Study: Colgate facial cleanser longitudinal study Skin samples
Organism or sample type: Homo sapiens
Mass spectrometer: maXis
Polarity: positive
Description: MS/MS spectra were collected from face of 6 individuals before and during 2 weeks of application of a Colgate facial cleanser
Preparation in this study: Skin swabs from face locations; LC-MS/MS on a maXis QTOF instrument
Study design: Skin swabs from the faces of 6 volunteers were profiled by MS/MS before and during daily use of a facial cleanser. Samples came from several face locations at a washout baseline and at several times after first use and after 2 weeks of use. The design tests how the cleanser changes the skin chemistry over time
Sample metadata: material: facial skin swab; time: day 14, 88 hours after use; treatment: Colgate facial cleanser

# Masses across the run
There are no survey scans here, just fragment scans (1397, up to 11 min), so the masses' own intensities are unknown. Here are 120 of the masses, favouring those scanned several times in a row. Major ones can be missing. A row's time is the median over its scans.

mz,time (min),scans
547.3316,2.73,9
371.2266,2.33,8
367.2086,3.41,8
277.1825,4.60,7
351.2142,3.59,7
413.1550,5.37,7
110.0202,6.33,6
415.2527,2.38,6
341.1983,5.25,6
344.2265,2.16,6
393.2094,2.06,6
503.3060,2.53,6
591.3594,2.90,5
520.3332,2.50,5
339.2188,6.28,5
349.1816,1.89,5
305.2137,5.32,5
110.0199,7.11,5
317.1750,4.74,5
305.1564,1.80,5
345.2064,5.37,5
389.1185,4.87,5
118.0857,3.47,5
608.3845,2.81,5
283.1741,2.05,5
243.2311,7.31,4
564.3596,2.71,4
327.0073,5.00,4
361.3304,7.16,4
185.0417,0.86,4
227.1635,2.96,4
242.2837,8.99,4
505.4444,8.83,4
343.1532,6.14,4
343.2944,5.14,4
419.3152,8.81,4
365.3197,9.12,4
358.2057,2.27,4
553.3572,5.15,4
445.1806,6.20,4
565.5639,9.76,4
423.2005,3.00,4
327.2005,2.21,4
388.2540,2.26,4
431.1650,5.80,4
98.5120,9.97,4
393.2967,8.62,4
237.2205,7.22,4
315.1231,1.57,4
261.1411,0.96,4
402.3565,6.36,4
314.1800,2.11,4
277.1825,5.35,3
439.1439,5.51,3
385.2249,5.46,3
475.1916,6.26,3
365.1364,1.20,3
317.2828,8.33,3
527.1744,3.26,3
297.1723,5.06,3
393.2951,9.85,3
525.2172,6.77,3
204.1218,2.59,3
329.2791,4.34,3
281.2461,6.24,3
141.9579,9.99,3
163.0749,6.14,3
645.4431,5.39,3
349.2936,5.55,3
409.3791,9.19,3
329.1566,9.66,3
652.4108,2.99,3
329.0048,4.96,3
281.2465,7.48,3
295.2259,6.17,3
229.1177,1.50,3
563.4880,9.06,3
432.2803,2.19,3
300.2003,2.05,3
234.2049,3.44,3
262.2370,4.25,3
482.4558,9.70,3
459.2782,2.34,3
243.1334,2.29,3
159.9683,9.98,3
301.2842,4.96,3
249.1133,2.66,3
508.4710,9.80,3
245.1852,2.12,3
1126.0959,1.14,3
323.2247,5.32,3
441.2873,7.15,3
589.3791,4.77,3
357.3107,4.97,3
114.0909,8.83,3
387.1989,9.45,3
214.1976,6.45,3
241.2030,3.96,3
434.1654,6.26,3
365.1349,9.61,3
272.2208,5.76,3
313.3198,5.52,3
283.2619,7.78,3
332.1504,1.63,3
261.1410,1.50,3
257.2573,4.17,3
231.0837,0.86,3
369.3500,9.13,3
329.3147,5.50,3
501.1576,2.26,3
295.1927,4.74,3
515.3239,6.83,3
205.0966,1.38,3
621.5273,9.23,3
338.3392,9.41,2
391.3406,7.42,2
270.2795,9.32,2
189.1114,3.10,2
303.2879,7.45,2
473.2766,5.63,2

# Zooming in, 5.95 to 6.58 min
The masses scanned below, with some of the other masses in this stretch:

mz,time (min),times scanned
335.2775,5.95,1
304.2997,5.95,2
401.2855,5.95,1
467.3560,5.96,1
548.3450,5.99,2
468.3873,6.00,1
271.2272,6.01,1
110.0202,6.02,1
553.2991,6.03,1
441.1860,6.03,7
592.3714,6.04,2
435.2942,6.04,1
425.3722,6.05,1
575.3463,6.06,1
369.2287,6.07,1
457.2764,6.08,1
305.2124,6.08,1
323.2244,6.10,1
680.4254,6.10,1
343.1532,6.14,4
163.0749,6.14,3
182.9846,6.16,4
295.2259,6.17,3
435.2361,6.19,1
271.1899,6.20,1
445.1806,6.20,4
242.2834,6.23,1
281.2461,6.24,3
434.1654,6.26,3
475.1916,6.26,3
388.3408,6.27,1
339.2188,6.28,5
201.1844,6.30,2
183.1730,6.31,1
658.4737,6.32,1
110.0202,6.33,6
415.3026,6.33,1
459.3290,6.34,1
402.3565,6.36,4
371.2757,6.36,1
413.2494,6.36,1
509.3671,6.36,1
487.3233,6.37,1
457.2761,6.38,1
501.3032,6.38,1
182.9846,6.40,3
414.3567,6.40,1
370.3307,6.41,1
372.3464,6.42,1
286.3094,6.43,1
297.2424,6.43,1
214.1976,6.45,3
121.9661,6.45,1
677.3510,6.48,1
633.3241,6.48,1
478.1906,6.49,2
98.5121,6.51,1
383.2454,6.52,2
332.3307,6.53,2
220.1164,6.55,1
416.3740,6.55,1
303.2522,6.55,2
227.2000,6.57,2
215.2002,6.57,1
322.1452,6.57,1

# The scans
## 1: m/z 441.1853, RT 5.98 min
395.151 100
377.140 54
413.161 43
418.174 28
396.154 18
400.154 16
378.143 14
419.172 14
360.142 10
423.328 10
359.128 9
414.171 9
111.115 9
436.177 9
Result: Low-mass fragments fit 111.115 C8H15+.

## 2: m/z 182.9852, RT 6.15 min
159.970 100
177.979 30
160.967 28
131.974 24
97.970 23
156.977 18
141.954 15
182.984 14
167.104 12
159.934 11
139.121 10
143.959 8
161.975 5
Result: Reads as inorganic or metal-containing ion.

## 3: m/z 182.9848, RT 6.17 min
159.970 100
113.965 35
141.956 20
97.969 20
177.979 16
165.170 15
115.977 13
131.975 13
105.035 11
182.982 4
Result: Reads as inorganic or metal-containing ion.

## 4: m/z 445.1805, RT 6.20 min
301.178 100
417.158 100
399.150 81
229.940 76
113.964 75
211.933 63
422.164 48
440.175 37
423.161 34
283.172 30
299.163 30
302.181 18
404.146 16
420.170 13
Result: Unknown.

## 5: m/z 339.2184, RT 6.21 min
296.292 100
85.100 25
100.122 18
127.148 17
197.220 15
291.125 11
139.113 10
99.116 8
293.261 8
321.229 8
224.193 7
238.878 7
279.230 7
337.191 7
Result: Ion formula probably C16H35O5S+. This scan alone may not settle the call. Some main peaks are unassigned, so the spectrum may be mixed.

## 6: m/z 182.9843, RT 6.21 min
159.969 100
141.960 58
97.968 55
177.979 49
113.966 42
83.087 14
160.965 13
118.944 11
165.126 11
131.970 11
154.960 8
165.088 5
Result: Reads as inorganic or metal-containing ion.

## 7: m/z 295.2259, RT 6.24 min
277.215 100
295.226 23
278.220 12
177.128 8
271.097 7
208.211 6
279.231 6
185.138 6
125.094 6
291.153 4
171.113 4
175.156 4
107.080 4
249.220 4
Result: Losses from the precursor: H2O to 277.215. Likely formula C18H30O3 ([M+H]+, ion C18H31O3+).

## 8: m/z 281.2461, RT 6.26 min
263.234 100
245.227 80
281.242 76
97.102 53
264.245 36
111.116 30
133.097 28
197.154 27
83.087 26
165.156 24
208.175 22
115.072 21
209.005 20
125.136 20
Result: Losses from the precursor: H2O to 263.234. Low-mass fragments fit 111.116 C8H15+, 97.102 C7H13+. Ranked ion formulas (unconfirmed): C18H33O2+, score 0.91. If right, neutral C18H32O2, [M+H]+.

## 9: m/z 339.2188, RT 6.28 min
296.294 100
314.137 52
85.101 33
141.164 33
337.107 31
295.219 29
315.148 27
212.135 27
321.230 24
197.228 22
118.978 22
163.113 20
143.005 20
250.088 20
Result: Ion formula probably C16H35O5S+. This scan alone may not settle the call. Some main peaks are unassigned, so the spectrum may be mixed.

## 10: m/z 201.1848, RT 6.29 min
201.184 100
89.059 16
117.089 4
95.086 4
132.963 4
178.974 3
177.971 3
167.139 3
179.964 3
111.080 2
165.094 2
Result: [M+H]+ of C12H24O2; a weak lead is Dodecanoic acid, CCCCCCCCCCCC(=O)O or something close to it.

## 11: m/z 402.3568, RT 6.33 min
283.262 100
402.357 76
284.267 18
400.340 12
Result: Ion formula probably C23H48NO4+.
Ranked candidates for C23H48NO4 [M]+: 2-hexadecanoyloxyethyl-bis(2-hydroxyethyl)-methylazanium, CCCCCCCCCCCCCCCC(=O)OCC[N+](C)(CCO)CCO (0.46); not listed (0.54)

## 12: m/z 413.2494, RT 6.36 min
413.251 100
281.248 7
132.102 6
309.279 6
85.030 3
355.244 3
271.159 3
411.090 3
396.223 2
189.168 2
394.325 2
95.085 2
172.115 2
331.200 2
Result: Losses from the precursor: NH3 to 396.223. Ranked ion formulas (unconfirmed): C21H37N2O4S+, score 0.09.

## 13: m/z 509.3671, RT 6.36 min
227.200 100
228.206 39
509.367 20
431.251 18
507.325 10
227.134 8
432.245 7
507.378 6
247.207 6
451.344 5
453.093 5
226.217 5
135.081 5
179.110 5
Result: Likely formula C26H52O9 ([M+H]+, ion C26H53O9+). Likely class: Fatty Acyls.
Ranked candidates for C26H52O9 [M+H]+: CCCCCCCCCCCC(=O)OCCOCCOCCOCCOCCOCCOCCO (0.38); C=C(COCCOCCOCCOCCOCCOCCO)OCOCCCCCCCCCC (0.03); not listed (0.59)

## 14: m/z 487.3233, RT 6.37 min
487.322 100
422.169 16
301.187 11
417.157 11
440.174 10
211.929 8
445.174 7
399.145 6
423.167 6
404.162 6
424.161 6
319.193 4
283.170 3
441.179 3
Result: Ion formula probably C24H48NaO8+. This ion alone may not settle the call.

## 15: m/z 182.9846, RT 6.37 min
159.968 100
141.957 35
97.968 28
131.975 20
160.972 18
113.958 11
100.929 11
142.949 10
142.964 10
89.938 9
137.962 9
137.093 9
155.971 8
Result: Reads as inorganic or metal-containing ion.

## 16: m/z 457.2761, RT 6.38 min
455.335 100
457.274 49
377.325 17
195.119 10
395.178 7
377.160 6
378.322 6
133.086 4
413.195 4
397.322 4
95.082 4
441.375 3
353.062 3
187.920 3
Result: Ion formula probably C22H42NaO8+. This scan alone may not settle the call. Some main peaks are unassigned, so the spectrum may be mixed.

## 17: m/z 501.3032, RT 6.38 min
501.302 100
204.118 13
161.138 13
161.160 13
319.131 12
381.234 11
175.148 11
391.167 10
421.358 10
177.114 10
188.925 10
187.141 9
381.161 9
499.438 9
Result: Composition C24H46NaO9+; not identified further. This scan alone may not settle the call.

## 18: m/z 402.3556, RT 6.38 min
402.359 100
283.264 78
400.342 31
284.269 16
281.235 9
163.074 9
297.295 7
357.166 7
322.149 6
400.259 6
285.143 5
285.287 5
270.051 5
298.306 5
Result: [M]+ of C23H48NO4; a weak lead is 2-hexadecanoyloxyethyl-bis(2-hydroxyethyl)-methylazanium, CCCCCCCCCCCCCCCC(=O)OCC[N+](C)(CCO)CCO or something close to it. This scan alone may not settle the call.

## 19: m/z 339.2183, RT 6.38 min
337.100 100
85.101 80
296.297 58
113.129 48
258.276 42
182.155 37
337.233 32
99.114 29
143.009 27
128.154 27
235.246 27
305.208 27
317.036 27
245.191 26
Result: Ion formula probably C16H35O5S+. This scan alone may not settle the call. Some main peaks are unassigned, so the spectrum may be mixed.

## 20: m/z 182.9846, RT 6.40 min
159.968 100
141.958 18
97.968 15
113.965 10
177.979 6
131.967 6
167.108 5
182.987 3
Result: Reads as inorganic or metal-containing ion.

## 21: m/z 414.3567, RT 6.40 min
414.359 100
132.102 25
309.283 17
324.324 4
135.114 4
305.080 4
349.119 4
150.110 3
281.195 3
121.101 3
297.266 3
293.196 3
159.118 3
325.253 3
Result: Composition C24H48NO4+; not identified further.

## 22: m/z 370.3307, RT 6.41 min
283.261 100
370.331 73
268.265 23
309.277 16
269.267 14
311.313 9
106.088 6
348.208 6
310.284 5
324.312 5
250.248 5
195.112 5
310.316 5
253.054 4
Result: Ion formula probably C22H44NO3+.

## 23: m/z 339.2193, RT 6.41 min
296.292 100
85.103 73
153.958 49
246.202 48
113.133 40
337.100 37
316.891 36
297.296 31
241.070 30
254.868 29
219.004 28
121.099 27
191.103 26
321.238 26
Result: Ion formula probably C16H35O5S+. This scan alone may not settle the call. Some main peaks are unassigned, so the spectrum may be mixed.

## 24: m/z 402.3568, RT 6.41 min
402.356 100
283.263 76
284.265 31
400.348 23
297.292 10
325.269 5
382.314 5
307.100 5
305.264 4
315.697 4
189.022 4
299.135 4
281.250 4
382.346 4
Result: Ion formula probably C23H48NO4+.

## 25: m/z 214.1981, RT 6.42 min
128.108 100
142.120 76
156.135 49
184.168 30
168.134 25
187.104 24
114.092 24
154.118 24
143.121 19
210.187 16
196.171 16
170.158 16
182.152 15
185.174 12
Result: Unknown.

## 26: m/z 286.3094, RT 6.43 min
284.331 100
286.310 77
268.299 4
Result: Ion formula probably C18H40NO+. This scan alone may not settle the call.

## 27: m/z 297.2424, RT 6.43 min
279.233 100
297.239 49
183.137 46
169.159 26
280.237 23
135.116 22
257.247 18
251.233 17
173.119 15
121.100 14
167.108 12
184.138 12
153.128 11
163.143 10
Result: Losses from the precursor: H2O to 279.233. Likely formula C18H32O3 ([M+H]+, ion C18H33O3+).

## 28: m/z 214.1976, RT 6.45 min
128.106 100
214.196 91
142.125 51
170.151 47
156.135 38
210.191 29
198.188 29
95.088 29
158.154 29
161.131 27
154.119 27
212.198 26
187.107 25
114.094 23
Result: Unassigned.

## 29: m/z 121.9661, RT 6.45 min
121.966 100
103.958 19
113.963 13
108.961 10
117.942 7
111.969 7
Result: Reads as inorganic or metal-containing ion.

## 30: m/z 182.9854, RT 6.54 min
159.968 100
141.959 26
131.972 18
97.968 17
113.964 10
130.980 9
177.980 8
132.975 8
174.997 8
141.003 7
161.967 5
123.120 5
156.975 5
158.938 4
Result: Reads as inorganic or metal-containing ion.

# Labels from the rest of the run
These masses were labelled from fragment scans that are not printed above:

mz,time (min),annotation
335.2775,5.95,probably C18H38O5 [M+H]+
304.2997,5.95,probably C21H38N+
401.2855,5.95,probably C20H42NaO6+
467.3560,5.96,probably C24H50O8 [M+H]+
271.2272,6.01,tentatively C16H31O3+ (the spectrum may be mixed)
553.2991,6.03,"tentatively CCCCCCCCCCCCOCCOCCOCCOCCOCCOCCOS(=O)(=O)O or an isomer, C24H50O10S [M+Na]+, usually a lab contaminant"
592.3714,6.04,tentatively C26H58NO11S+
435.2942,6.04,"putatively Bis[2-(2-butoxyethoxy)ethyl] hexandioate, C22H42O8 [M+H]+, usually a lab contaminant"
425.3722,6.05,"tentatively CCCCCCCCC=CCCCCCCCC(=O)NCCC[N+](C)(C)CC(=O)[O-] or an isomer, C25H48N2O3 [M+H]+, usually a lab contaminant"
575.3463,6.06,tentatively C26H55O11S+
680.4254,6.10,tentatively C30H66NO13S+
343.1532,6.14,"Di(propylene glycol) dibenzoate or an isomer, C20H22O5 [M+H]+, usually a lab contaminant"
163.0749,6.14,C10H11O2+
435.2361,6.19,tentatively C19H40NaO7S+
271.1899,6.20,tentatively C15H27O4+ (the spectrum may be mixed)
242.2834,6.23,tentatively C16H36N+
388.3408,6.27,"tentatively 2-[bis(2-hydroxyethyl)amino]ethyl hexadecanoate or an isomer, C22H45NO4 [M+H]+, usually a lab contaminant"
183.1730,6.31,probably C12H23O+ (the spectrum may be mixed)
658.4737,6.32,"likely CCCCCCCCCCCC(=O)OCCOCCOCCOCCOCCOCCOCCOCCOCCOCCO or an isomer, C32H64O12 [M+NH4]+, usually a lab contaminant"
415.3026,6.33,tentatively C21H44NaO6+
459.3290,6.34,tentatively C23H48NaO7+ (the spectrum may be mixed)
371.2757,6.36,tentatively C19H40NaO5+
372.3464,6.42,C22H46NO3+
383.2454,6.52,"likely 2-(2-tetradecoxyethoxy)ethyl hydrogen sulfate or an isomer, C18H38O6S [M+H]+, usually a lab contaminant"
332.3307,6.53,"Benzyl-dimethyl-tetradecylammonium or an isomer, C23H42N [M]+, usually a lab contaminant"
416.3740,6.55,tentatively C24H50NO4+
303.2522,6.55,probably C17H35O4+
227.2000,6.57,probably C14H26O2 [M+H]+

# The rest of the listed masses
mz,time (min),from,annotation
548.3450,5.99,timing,"probably [M+NH4]+ of the molecule that gives 553.2991 (tentatively CCCCCCCCCCCCOCCOCCOCCOCCOCCOCCOS(=O)(=O)O or an isomer), usually a lab contaminant"
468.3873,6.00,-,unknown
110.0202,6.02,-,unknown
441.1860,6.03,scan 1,unknown
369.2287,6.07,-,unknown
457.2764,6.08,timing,"probably [M+Na]+ of the molecule that gives 435.2942 (putatively Bis[2-(2-butoxyethoxy)ethyl] hexandioate), usually a lab contaminant"
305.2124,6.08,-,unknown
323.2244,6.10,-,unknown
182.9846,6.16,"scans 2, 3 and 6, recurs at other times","probably an inorganic or metal-containing ion (perhaps background, or a peak's tail)"
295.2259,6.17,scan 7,probably C18H30O3 [M+H]+
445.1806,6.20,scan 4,unknown
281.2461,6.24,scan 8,unknown
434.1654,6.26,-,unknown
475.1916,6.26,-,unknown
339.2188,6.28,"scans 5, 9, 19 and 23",tentatively C16H35O5S+ (the spectrum may be mixed)
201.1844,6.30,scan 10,"tentatively Dodecanoic acid or an isomer, C12H24O2 [M+H]+"
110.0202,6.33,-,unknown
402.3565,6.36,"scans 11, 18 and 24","tentatively 2-hexadecanoyloxyethyl-bis(2-hydroxyethyl)-methylazanium or an isomer, C23H48NO4 [M]+, usually a lab contaminant"
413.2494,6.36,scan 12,unknown
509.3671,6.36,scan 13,probably C26H52O9 [M+H]+
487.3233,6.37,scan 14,tentatively C24H48NaO8+
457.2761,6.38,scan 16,tentatively C22H42NaO8+ (the spectrum may be mixed)
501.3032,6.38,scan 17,probably C24H46NaO9+
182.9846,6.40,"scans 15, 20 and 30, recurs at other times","probably an inorganic or metal-containing ion (perhaps background, or a peak's tail)"
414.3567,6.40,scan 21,probably C24H48NO4+
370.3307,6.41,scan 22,tentatively C22H44NO3+
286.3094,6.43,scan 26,tentatively C18H40NO+
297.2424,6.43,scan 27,probably C18H32O3 [M+H]+
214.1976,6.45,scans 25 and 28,unknown
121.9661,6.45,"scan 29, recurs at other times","probably an inorganic or metal-containing ion (perhaps background, or a peak's tail)"
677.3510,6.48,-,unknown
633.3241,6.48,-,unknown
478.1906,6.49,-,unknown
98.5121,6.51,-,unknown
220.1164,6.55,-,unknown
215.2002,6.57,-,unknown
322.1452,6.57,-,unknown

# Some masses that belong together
- At 6.03 min, 2 masses probably come from one molecule, tentatively CCCCCCCCCCCCOCCOCCOCCOCCOCCOCCOS(=O)(=O)O or an isomer (C24H50O10S), usually a lab contaminant: 553.2991 [M+Na]+ and 548.3450 [M+NH4]+.
- At 6.04 min, 2 masses probably come from one molecule, putatively Bis[2-(2-butoxyethoxy)ethyl] hexandioate (C22H42O8), usually a lab contaminant: 435.2942 [M+H]+ and 457.2764 [M+Na]+.